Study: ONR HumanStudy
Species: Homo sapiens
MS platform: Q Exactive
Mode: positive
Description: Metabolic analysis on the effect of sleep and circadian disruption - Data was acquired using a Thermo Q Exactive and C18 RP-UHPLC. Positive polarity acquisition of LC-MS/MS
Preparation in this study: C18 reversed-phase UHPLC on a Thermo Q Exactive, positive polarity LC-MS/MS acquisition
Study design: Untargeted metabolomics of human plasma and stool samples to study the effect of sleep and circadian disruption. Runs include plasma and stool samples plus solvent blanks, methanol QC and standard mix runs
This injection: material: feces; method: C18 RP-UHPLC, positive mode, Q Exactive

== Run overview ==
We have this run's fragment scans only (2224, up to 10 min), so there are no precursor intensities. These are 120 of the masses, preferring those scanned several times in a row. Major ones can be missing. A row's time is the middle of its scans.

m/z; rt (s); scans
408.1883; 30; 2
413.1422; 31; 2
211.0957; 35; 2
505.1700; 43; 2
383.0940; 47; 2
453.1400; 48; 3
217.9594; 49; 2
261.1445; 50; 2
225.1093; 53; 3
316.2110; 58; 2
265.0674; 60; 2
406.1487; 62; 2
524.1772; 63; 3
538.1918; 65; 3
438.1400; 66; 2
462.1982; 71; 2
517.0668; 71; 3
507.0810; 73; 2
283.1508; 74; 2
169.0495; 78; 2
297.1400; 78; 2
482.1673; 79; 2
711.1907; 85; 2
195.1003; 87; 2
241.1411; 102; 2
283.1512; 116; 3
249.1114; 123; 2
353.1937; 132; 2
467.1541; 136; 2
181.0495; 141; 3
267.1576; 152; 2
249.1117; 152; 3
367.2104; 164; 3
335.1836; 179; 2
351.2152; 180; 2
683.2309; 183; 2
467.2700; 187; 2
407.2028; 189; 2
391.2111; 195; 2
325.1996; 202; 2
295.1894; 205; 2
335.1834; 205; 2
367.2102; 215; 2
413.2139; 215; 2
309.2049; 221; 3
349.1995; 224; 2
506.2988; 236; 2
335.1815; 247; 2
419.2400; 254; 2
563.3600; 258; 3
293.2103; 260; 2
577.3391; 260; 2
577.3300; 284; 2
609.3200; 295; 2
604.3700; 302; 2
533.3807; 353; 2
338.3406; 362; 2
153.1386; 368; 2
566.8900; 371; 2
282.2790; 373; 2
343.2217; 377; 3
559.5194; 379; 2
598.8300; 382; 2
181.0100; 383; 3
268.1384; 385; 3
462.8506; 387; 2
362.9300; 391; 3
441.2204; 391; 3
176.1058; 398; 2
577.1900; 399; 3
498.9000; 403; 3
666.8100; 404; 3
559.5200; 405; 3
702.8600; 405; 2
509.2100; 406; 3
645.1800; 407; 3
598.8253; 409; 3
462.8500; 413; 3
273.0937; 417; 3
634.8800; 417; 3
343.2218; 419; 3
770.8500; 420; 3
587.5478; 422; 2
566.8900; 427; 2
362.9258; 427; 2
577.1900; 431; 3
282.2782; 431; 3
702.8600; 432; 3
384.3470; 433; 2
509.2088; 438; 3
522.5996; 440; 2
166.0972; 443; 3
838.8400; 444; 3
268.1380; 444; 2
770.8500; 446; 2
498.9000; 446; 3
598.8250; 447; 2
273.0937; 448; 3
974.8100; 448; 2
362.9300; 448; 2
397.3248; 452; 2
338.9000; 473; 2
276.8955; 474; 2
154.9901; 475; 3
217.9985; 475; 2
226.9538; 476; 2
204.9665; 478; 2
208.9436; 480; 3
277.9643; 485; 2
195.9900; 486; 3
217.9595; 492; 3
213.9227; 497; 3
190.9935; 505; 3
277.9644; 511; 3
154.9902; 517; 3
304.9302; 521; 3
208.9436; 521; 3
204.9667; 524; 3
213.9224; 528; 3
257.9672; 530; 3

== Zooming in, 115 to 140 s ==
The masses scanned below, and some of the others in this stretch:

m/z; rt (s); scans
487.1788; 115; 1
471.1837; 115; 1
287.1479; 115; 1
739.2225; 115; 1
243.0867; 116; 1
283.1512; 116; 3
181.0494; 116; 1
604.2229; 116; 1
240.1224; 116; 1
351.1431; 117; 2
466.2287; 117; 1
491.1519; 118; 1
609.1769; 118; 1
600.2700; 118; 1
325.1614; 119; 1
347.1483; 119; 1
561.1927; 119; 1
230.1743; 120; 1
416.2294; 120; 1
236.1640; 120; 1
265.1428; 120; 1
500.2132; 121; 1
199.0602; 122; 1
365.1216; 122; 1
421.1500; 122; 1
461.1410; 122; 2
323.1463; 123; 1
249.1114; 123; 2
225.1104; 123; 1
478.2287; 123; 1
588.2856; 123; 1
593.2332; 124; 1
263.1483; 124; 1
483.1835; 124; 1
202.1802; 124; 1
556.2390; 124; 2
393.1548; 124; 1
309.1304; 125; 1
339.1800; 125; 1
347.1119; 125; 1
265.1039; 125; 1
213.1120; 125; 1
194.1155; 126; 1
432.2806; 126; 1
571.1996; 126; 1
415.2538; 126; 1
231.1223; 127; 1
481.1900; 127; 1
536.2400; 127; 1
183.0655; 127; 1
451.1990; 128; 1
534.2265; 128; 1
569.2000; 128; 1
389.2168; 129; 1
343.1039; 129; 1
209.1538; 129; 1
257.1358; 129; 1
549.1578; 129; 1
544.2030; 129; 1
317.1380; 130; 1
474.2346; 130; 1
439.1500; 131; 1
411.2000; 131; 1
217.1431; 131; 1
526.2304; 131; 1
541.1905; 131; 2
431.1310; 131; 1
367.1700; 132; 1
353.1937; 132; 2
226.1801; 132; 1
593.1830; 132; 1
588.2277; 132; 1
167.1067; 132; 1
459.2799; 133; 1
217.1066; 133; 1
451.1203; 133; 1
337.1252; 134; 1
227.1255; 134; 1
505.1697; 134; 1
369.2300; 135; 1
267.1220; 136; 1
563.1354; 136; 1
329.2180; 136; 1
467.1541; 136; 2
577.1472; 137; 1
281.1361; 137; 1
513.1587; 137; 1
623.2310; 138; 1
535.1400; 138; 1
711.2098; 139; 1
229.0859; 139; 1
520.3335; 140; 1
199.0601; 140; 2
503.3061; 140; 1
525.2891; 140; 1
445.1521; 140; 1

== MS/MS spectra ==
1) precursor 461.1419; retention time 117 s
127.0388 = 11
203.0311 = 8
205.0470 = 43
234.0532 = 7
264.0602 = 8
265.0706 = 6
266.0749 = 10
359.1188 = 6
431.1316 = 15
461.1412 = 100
Ion C21H26NaO10+, likely [M+Na]+ of C21H26O10; structure open.
Possible structures for C21H26O10 [M+Na]+ (probability):
COc1cc(C(O)C(CO)Oc2c(OC)cc(C(=O)C(O)CO)cc2OC)ccc1O (in silico): 11%
none of these: 89%
Peak assignments:
127.0388 C6H7O3+
203.0311 C9H8NaO4+
205.0470 C9H10NaO4+
234.0532 C12H10O5+•
264.0602 C11H13NaO6+•
265.0706 C13H13O6+
266.0749 C11H15NaO6+•
431.1316 C20H24NaO9+ (loss of CH2O)
461.1412 C21H26NaO10+ precursor

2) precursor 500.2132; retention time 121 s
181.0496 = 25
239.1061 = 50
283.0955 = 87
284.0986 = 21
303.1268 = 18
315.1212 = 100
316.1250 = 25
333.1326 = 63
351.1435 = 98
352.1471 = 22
Ion C23H34NO11+, likely [M+NH4]+ of C23H30O11; structure open.
Peak assignments:
181.0496 C9H9O4+
239.1061 C16H15O2+
303.1268 C10H23O10+
333.1326 C18H21O6+
351.1435 C18H23O7+

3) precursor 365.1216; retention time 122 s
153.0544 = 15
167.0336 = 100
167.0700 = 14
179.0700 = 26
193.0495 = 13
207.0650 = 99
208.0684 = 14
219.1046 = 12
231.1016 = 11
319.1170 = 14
Best ion formula, uncertain: C18H21O8+.
Peak assignments:
153.0544 C8H9O3+
167.0336 C8H7O4+
167.0700 C9H11O3+
179.0700 C10H11O3+
193.0495 C10H9O4+
207.0650 C11H11O4+
231.1016 C14H15O3+
319.1170 C17H19O6+ (loss of CH2O2)

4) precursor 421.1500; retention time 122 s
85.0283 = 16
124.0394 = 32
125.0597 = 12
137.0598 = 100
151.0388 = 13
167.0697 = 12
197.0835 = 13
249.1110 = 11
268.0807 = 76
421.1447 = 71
Low-mass fragments fit 85.0283 C4H5O2+. Ranked ion formulas (unconfirmed): C22H21N4O5+ 0.26.

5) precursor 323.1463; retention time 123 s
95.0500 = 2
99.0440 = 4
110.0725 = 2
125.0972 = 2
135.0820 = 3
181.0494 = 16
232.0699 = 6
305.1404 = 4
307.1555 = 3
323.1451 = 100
Best ion formula, uncertain: C15H24NaO6+.
Peak assignments:
95.0500 C6H7O+
99.0440 C5H7O2+
125.0972 C8H13O+
181.0494 C9H9O4+
323.1451 C15H24NaO6+ precursor

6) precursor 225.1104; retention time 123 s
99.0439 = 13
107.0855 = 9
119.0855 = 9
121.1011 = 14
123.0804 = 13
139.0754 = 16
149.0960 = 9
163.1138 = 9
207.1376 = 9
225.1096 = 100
Low-mass fragments fit 121.1011 C9H13+, 119.0855 C9H11+, 107.0855 C8H11+.

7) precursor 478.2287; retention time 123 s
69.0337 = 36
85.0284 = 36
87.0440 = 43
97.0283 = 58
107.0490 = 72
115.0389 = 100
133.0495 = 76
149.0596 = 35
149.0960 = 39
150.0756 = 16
C21H32O11, [M+NH4]+, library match (level 2). SMILES C(Cc1ccc(O)cc1)C(C)OC1OC(COC2OCC(O)(CO)C2O)C(O)C(O)C1O Stereochemistry is not determined. Class: Fatty Acyls.
Peak assignments:
69.0337 C4H5O+
85.0284 C4H5O2+
87.0440 C4H7O2+
97.0283 C5H5O2+
107.0490 C7H7O+
115.0389 C5H7O3+
133.0495 C5H9O4+
149.0596 C9H9O2+
149.0960 C10H13O+
150.0756 C5H12NO4+

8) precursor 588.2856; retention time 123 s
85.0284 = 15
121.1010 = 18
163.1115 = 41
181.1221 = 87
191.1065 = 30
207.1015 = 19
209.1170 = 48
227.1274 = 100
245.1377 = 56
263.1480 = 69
Composition C24H46NO15+; not identified further.
Peak assignments:
85.0284 C4H5O2+
121.1010 C9H13+
163.1115 C11H15O+
181.1221 C11H17O2+
191.1065 C12H15O2+
207.1015 C12H15O3+
209.1170 C12H17O3+
227.1274 C12H19O4+
245.1377 C12H21O5+
263.1480 C12H23O6+

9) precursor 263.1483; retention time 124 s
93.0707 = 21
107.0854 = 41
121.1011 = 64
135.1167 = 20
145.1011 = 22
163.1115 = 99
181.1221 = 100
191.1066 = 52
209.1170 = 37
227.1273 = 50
Ion C12H23O6+, likely [M+H]+ of C12H22O6; structure open.
Peak assignments:
93.0707 C7H9+
107.0854 C8H11+
121.1011 C9H13+
135.1167 C10H15+
145.1011 C11H13+
163.1115 C11H15O+
181.1221 C11H17O2+
191.1066 C12H15O2+
209.1170 C12H17O3+ (loss of 3 H2O)
227.1273 C12H19O4+ (loss of 2 H2O)

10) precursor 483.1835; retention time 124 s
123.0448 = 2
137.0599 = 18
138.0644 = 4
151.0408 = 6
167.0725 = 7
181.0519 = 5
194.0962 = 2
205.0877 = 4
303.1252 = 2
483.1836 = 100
Comes out with scan 7, and together they fit one molecule, C21H32O11, as [M+NH4]+ there and [M+Na]+ here. Going by this scan only: Best ion formula, uncertain: C23H31O11+. Another ion of the same compound would help confirm this.

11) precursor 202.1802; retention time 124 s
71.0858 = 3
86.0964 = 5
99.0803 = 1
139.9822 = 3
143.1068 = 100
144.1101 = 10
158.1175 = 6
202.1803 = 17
Tentatively Hexanoylcholine, CCCCCC(=O)OCC[N+](C)(C)C (C11H24NO2, [M]+). Class: Organonitrogen compounds.
Possible structures for C11H24NO2 [M]+ (probability):
Hexanoylcholine, CCCCCC(=O)OCC[N+](C)(C)C: 51%
none of these: 49%
Peak assignments:
86.0964 C5H12N+
143.1068 C8H15O2+ (loss of C3H9N)
158.1175 C8H16NO2+ (loss of C3H8)
202.1803 C11H24NO2+ precursor

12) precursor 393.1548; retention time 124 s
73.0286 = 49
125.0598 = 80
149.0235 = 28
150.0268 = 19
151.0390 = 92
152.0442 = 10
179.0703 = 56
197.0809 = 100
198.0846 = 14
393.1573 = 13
Composition C20H25O8+; not identified further. Class: Organooxygen compounds.
Peak assignments:
73.0286 C3H5O2+
125.0598 C7H9O2+
149.0235 C8H5O3+
151.0390 C8H7O3+
179.0703 C10H11O3+
197.0809 C10H13O4+
393.1573 C20H25O8+ precursor

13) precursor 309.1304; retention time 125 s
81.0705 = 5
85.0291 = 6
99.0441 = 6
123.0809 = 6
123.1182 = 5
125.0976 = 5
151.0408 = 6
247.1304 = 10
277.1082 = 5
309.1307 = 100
Composition C14H22NaO6+; not identified further. This scan alone may not settle the call.

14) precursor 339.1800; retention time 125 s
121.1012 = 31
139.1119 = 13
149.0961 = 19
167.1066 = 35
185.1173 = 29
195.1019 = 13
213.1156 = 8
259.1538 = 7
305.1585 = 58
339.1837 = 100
Low-mass fragments fit 121.1012 C9H13+.

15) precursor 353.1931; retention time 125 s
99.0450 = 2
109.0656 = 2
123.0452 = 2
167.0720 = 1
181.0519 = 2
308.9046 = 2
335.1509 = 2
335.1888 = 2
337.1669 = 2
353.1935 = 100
Best ion formula, uncertain: C17H30NaO6+. This scan alone may not settle the call.

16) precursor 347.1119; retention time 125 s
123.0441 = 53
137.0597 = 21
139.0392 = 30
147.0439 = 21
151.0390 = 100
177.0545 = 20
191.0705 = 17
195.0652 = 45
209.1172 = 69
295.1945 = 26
Ion C18H19O7+, likely [M+H]+ of C18H18O7; structure open.
Peak assignments:
123.0441 C7H7O2+
137.0597 C8H9O2+
139.0392 C7H7O3+
147.0439 C9H7O2+
151.0390 C8H7O3+
177.0545 C10H9O3+
191.0705 C11H11O3+
195.0652 C10H11O4+

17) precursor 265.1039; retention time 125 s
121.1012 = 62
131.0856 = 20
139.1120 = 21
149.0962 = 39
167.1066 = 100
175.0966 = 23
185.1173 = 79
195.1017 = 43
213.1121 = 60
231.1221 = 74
Low-mass fragments fit 121.1012 C9H13+.

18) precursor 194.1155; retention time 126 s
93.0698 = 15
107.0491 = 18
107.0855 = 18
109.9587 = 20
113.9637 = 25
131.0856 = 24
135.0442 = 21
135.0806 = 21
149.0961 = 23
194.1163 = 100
Best ion formula, uncertain: C9H17NNaO2+. Another ion of the same compound would help confirm this.

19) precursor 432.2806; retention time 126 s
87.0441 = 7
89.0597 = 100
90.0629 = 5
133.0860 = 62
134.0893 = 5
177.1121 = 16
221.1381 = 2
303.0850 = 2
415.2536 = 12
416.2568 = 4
Likely Nonaethylene glycol, OCCOCCOCCOCCOCCOCCOCCOCCOCCO (C18H38O10, [M+NH4]+). Class: Organooxygen compounds.
Possible structures for C18H38O10 [M+NH4]+ (probability):
Nonaethylene glycol, OCCOCCOCCOCCOCCOCCOCCOCCOCCO: 87%
none of these: 13%
Peak assignments:
87.0441 C4H7O2+
89.0597 C4H9O2+ (*CCOCCO)
133.0860 C6H13O3+ (*CCOCCOCCO)
177.1121 C8H17O4+ (*CCOCCOCCOCCO)
415.2536 C18H39O10+ (loss of NH3)

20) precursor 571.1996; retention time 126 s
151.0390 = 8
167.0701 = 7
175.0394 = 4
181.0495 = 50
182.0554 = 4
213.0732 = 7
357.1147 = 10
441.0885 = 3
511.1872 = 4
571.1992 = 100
Best ion formula, uncertain: C26H35O14+.
Peak assignments:
151.0390 C8H7O3+
167.0701 C9H11O3+
175.0394 C10H7O3+
181.0495 C9H9O4+
571.1992 C26H35O14+ precursor

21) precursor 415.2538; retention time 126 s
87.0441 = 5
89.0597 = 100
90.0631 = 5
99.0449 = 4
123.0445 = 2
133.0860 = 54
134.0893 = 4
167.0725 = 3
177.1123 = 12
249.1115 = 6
Appears at about the same time as scan 19, and together they fit one molecule, C18H38O10, as [M+NH4]+ there and [M+H]+ here. C18H38O10, [M+H]+: Nonaethylene glycol or an isomer (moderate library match). C(COCCOCCOCCOCCOCCOCCOCCO)OCCO. Class: Organic oxygen compounds / Organooxygen compounds.
Peak assignments:
87.0441 C4H7O2+
89.0597 C4H9O2+
133.0860 C6H13O3+
177.1123 C8H17O4+

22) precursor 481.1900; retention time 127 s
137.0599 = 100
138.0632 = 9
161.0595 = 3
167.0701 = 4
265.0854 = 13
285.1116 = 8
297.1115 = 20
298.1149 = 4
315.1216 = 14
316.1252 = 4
Best ion formula, uncertain: C27H29O8+.
Peak assignments:
137.0599 C8H9O2+
265.0854 C17H13O3+
285.1116 C17H17O4+
297.1115 C18H17O4+
315.1216 C18H19O5+

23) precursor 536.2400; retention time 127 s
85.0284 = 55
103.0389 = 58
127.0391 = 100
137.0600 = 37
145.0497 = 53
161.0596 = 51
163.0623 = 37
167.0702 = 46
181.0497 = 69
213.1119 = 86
Low-mass fragments fit 103.0389 C4H7O3+, 85.0284 C4H5O2+.

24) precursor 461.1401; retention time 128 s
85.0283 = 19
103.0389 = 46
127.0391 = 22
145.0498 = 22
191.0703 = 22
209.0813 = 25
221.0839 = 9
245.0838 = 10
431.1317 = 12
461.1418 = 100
Precursor loses CH2O to 431.1317. Low-mass fragments fit 103.0389 C4H7O3+, 85.0283 C4H5O2+. Ranked ion formulas (unconfirmed): C18H25N2O12+ 0.25.

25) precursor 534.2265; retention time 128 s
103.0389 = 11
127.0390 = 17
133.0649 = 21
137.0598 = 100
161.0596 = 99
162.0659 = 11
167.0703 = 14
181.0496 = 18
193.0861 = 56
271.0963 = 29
Low-mass fragments fit 103.0389 C4H7O3+.

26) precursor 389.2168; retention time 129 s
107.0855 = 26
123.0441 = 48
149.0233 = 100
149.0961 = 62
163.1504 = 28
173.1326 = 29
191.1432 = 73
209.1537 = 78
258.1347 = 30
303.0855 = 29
Ion C19H33O8+, likely [M+H]+ of C19H32O8; structure open.
Peak assignments:
107.0855 C8H11+
123.0441 C7H7O2+
149.0233 C8H5O3+
149.0961 C10H13O+
173.1326 C13H17+
191.1432 C13H19O+
209.1537 C13H21O2+

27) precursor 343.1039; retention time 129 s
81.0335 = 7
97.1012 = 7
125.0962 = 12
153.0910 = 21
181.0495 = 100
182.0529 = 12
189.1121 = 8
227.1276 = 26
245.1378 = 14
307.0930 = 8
Best ion formula, uncertain: C15H19O9+.
Peak assignments:
81.0335 C5H5O+
97.1012 C7H13+
125.0962 C8H13O+
153.0910 C9H13O2+
181.0495 C9H9O4+
227.1276 C12H19O4+

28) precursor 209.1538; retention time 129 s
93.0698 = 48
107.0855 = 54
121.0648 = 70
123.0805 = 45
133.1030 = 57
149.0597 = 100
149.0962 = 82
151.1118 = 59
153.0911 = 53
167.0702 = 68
Composition C13H21O2+; not identified further.
Peak assignments:
93.0698 C7H9+
107.0855 C8H11+
121.0648 C8H9O+ (loss of C5H12O)
123.0805 C8H11O+ (loss of C5H10O)
149.0962 C10H13O+ (loss of C3H8O)
151.1118 C10H15O+ (loss of C3H6O)
153.0911 C9H13O2+ (loss of C4H8)

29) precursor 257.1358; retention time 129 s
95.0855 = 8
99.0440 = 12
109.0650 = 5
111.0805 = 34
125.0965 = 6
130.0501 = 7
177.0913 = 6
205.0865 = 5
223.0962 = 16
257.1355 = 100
Ion C11H22NaO5+, likely [M+Na]+ of C11H22O5; structure open. Another ion of the same compound would help confirm this.
Peak assignments:
95.0855 C7H11+
99.0440 C5H7O2+
109.0650 C7H9O+
111.0805 C7H11O+
125.0965 C8H13O+
257.1355 C11H22NaO5+ precursor

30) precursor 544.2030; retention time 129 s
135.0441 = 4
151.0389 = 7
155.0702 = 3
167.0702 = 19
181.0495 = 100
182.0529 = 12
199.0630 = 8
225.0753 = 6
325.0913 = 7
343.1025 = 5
Ion C24H34NO13+, likely [M+NH4]+ of C24H30O13; structure open. Class: Tannins.
Possible structures for C24H30O13 [M+NH4]+ (probability):
COc1cc(C(=O)OCC2OC(Oc3c(OC)cc(CO)cc3OC)C(O)C(O)C2O)cc(OC)c1O (in silico): 18%
COc1cc(COC2OC(COC(=O)c3cc(OC)c(O)c(OC)c3)C(O)C(O)C2O)cc(OC)c1O (in silico): 3%
none of these: 79%
Peak assignments:
135.0441 C8H7O2+
151.0389 C8H7O3+
167.0702 C9H11O3+
181.0495 C9H9O4+
225.0753 C11H13O5+
325.0913 C15H17O8+
343.1025 C15H19O9+

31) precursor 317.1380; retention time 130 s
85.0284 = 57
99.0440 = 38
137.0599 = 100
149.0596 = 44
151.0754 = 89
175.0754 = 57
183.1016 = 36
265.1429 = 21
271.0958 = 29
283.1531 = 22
Ion C18H21O5+, likely [M+H]+ of C18H20O5; structure open.
Peak assignments:
85.0284 C4H5O2+
99.0440 C5H7O2+
137.0599 C8H9O2+
149.0596 C9H9O2+
151.0754 C9H11O2+
175.0754 C11H11O2+
183.1016 C10H15O3+
271.0958 C16H15O4+ (loss of C2H6O)

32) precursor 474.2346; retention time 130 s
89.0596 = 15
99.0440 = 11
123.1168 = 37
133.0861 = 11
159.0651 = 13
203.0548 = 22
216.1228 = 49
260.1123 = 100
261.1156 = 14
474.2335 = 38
Best ion formula, uncertain: C22H36NO10+.
Peak assignments:
89.0596 C4H9O2+
99.0440 C5H7O2+
123.1168 C9H15+
133.0861 C6H13O3+
159.0651 C7H11O4+
203.0548 C8H11O6+
216.1228 C10H18NO4+
260.1123 C11H18NO6+
474.2335 C22H36NO10+ precursor

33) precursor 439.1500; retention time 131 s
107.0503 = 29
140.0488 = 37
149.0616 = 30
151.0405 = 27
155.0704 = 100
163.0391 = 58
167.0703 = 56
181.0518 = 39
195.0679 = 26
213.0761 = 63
Low-mass fragments fit 107.0503 C7H7O+.

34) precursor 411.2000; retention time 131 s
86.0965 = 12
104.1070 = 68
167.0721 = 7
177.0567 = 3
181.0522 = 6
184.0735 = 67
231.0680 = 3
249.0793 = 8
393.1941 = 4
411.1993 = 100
Comes out with scan 26, and the two masses fit one molecule, C19H32O8, as [M+H]+ there and [M+Na]+ here. Going by this scan only: Low-mass fragments fit 104.1070 C5H14NO+, 86.0965 C5H12N+. Possible markers: 104.1070 (choline).

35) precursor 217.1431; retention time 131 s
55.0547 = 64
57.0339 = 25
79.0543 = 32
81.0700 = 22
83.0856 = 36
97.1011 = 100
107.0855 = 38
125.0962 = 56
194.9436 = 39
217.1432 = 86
A weak lead: MG 8:0;O, C11H22O5, [M+H-H2O]+.
Peak assignments:
55.0547 C4H7+
57.0339 C3H5O+
79.0543 C6H7+
81.0700 C6H9+
83.0856 C6H11+
97.1011 C7H13+
107.0855 C8H11+
125.0962 C8H13O+ (loss of C3H8O3)
217.1432 C11H21O4+ precursor

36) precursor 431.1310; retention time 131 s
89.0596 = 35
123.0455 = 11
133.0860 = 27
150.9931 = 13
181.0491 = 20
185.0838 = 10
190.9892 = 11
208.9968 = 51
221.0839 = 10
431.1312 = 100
Low-mass fragments fit 89.0596 C4H9O2+. Possible markers: 89.0596 (polyethylene glycol unit).

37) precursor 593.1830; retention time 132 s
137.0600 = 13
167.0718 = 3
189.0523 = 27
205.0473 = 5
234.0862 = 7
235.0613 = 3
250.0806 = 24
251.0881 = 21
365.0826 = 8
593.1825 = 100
Ion C26H34NaO14+, likely [M+Na]+ of C26H34O14; structure open. Class: Tannins.
Possible structures for C26H34O14 [M+Na]+ (probability):
COc1cc(C(=O)OCC2OC(Oc3c(OC)cc(CC(O)CO)cc3OC)C(O)C(O)C2O)cc(OC)c1O (in silico): 19%
none of these: 81%
Peak assignments:
137.0600 C8H9O2+
189.0523 C9H10NaO3+
205.0473 C9H10NaO4+
234.0862 C11H15NaO4+•
235.0613 C12H11O5+
250.0806 C11H15NaO5+•
251.0881 C11H16NaO5+
365.0826 C15H18NaO9+
593.1825 C26H34NaO14+ precursor

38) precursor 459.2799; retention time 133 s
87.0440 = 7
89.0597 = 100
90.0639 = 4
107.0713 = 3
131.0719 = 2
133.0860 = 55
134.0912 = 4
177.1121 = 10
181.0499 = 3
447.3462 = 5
C20H42O11, seen as [M+H]+; assigned to decaethylene glycol, OCCOCCOCCOCCOCCOCCOCCOCCOCCOCCO. Class: Organooxygen compounds.
Possible structures for C20H42O11 [M+H]+ (probability):
decaethylene glycol, OCCOCCOCCOCCOCCOCCOCCOCCOCCOCCO: 91%
none of these: 9%
Peak assignments:
87.0440 C4H7O2+
89.0597 C4H9O2+ (*CCOCCO)
133.0860 C6H13O3+ (*CCOCCOCCO)
177.1121 C8H17O4+ (*CCOCCOCCOCCO)

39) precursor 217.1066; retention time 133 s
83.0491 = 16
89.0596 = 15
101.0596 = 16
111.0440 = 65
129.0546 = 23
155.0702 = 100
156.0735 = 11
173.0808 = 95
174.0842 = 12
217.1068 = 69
Tentatively Lactone G (AA-DEG), O=C1CCCCC(=O)OCCOCCO1 (C10H16O5, [M+H]+).
Possible structures for C10H16O5 [M+H]+ (probability):
Lactone G (AA-DEG), O=C1CCCCC(=O)OCCOCCO1: 62%
none of these: 38%
Peak assignments:
83.0491 C5H7O+
89.0596 C4H9O2+
101.0596 C5H9O2+
111.0440 C6H7O2+
129.0546 C6H9O3+ (loss of C4H8O2)
155.0702 C8H11O3+ (loss of C2H6O2)
173.0808 C8H13O4+ (loss of C2H4O)
217.1068 C10H17O5+ precursor

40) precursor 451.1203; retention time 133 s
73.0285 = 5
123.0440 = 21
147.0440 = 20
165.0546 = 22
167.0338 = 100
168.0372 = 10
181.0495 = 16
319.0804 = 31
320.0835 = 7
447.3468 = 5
Ion C21H23O11+, likely [M+H]+ of C21H22O11; structure open. Class: Flavonoids.
Peak assignments:
73.0285 C3H5O2+
123.0440 C7H7O2+
147.0440 C9H7O2+
165.0546 C9H9O3+
167.0338 C8H7O4+
181.0495 C9H9O4+
319.0804 C16H15O7+

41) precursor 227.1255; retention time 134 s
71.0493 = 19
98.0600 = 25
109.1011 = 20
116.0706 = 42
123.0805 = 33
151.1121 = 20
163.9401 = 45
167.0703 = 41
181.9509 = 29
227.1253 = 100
No confident match or formula.

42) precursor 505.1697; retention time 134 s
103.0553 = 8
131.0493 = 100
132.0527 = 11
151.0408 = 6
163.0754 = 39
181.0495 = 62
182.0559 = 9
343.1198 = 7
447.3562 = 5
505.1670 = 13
Best ion formula, uncertain: C25H29O11+.
Peak assignments:
103.0553 C8H7+
131.0493 C9H7O+
163.0754 C10H11O2+
181.0495 C9H9O4+
343.1198 C19H19O6+
505.1670 C25H29O11+ precursor

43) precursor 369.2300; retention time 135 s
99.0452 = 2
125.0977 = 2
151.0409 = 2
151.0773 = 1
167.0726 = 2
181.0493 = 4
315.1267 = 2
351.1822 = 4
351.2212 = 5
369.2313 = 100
Precursor loses H2O to 351.2212. Low-mass fragments fit 99.0452 C5H7O2+.

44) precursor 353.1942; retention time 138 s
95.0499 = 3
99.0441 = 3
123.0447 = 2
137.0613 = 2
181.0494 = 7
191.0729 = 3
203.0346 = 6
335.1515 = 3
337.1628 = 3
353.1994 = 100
Low-mass fragments fit 123.0447 C7H7O2+, 95.0499 C6H7O+.

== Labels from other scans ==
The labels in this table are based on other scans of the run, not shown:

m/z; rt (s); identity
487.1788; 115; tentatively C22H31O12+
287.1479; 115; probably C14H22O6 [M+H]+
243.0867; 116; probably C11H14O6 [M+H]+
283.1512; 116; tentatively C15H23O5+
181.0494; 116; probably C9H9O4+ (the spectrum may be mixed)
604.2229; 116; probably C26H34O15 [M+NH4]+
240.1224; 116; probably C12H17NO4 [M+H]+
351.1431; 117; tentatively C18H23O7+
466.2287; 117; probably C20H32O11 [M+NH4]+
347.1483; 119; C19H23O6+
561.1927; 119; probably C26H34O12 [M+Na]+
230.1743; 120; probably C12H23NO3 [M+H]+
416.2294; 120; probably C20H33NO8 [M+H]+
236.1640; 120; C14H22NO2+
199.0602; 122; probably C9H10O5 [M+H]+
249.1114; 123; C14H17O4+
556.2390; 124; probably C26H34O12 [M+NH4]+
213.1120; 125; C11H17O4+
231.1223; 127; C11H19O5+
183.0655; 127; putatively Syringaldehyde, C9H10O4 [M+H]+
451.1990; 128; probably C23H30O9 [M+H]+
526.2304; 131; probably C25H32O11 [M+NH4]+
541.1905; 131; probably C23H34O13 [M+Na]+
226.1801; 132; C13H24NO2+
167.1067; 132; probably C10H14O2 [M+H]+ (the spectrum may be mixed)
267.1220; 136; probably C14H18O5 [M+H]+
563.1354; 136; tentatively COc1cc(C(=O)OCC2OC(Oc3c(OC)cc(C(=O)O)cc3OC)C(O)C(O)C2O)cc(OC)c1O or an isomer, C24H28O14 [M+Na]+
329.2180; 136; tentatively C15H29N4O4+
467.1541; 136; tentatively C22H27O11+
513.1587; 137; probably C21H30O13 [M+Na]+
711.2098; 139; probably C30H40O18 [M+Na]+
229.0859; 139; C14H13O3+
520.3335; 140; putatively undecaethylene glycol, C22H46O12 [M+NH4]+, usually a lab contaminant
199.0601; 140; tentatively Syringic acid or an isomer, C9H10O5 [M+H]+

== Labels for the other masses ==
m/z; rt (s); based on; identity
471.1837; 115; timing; probably [M+Na]+ of the molecule that gives 466.2287 (C20H32O11)
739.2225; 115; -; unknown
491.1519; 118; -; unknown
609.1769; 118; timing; probably [M+Na]+ of the molecule that gives 604.2229 (C26H34O15)
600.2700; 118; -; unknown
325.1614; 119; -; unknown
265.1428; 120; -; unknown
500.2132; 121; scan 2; probably C23H30O11 [M+NH4]+
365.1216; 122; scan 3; tentatively C18H21O8+
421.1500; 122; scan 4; unknown
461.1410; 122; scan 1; probably C21H26O10 [M+Na]+
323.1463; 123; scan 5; tentatively C15H24NaO6+
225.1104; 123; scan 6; unknown
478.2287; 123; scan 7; putatively CC(CCc1ccc(O)cc1)OC1OC(COC2OCC(O)(CO)C2O)C(O)C(O)C1O or an isomer, C21H32O11 [M+NH4]+
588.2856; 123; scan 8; C24H46NO15+
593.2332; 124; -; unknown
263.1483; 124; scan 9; probably C12H22O6 [M+H]+
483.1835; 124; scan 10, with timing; tentatively C23H31O11+, though it may just be [M+Na]+ of the molecule that gives 478.2287 (C21H32O11)
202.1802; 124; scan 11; tentatively Hexanoylcholine, C11H24NO2 [M]+
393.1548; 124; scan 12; C20H25O8+
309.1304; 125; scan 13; probably C14H22NaO6+
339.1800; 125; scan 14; unknown
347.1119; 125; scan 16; probably C18H18O7 [M+H]+
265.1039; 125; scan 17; unknown
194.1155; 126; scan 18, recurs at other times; tentatively C9H17NNaO2+ (perhaps background, or a peak's tail)
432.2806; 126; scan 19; likely Nonaethylene glycol, C18H38O10 [M+NH4]+, usually a lab contaminant
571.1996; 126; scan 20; tentatively C26H35O14+
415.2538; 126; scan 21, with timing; probably [M+H]+ of the molecule that gives 432.2806 (likely Nonaethylene glycol), usually a lab contaminant
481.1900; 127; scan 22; tentatively C27H29O8+
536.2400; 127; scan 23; unknown
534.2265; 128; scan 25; unknown
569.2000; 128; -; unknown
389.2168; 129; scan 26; probably C19H32O8 [M+H]+
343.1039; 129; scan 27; tentatively C15H19O9+
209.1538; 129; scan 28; C13H21O2+
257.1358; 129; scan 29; probably C11H22O5 [M+Na]+
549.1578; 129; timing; probably [M+Na]+ of the molecule that gives 544.2030 (C24H30O13)
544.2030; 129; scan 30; probably C24H30O13 [M+NH4]+
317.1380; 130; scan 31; probably C18H20O5 [M+H]+
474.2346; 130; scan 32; tentatively C22H36NO10+
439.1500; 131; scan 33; unknown
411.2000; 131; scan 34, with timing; probably [M+Na]+ of the molecule that gives 389.2168 (C19H32O8)
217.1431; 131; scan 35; tentatively MG 8:0;O, C11H22O5 [M+H-H2O]+
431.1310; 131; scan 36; unknown
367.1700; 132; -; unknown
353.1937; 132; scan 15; tentatively C17H30NaO6+
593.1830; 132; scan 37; probably C26H34O14 [M+Na]+
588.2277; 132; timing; probably [M+NH4]+ of the molecule that gives 593.1830 (C26H34O14)
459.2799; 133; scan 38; decaethylene glycol, C20H42O11 [M+H]+, usually a lab contaminant
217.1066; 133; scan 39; tentatively Lactone G (AA-DEG), C10H16O5 [M+H]+, usually a lab contaminant
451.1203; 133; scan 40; probably C21H22O11 [M+H]+
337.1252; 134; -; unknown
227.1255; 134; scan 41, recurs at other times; unknown (perhaps background, or a peak's tail)
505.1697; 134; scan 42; tentatively C25H29O11+
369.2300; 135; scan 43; unknown
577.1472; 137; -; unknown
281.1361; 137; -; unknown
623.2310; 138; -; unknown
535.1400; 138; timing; probably [M+2Na-H]+ of the molecule that gives 513.1587 (C21H30O13)
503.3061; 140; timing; probably [M+H]+ of the molecule that gives 520.3335 (putatively undecaethylene glycol), usually a lab contaminant
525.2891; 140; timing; probably [M+Na]+ of the molecule that gives 520.3335 (putatively undecaethylene glycol), usually a lab contaminant
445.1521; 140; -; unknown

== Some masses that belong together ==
- At 116 s, 2 masses probably come from one molecule, C26H34O15: 604.2229 [M+NH4]+ and 609.1769 [M+Na]+.
- At 117 s, 2 masses probably come from one molecule, C20H32O11: 466.2287 [M+NH4]+ and 471.1837 [M+Na]+.
- At 126 s, 2 masses probably come from one molecule, likely Nonaethylene glycol (C18H38O10), usually a lab contaminant: 432.2806 [M+NH4]+ and 415.2538 [M+H]+.
- At 129 s, 2 masses probably come from one molecule, C19H32O8: 389.2168 [M+H]+ and 411.2000 [M+Na]+.
- At 129 s, 2 masses probably come from one molecule, C24H30O13: 544.2030 [M+NH4]+ and 549.1578 [M+Na]+.
- At 132 s, 2 masses probably come from one molecule, C26H34O14: 593.1830 [M+Na]+ and 588.2277 [M+NH4]+.
- At 137 s, 2 masses probably come from one molecule, C21H30O13: 513.1587 [M+Na]+ and 535.1400 [M+2Na-H]+.
- At 140 s, 3 masses probably come from one molecule, putatively undecaethylene glycol (C22H46O12), usually a lab contaminant: 520.3335 [M+NH4]+, 503.3061 [M+H]+ and 525.2891 [M+Na]+.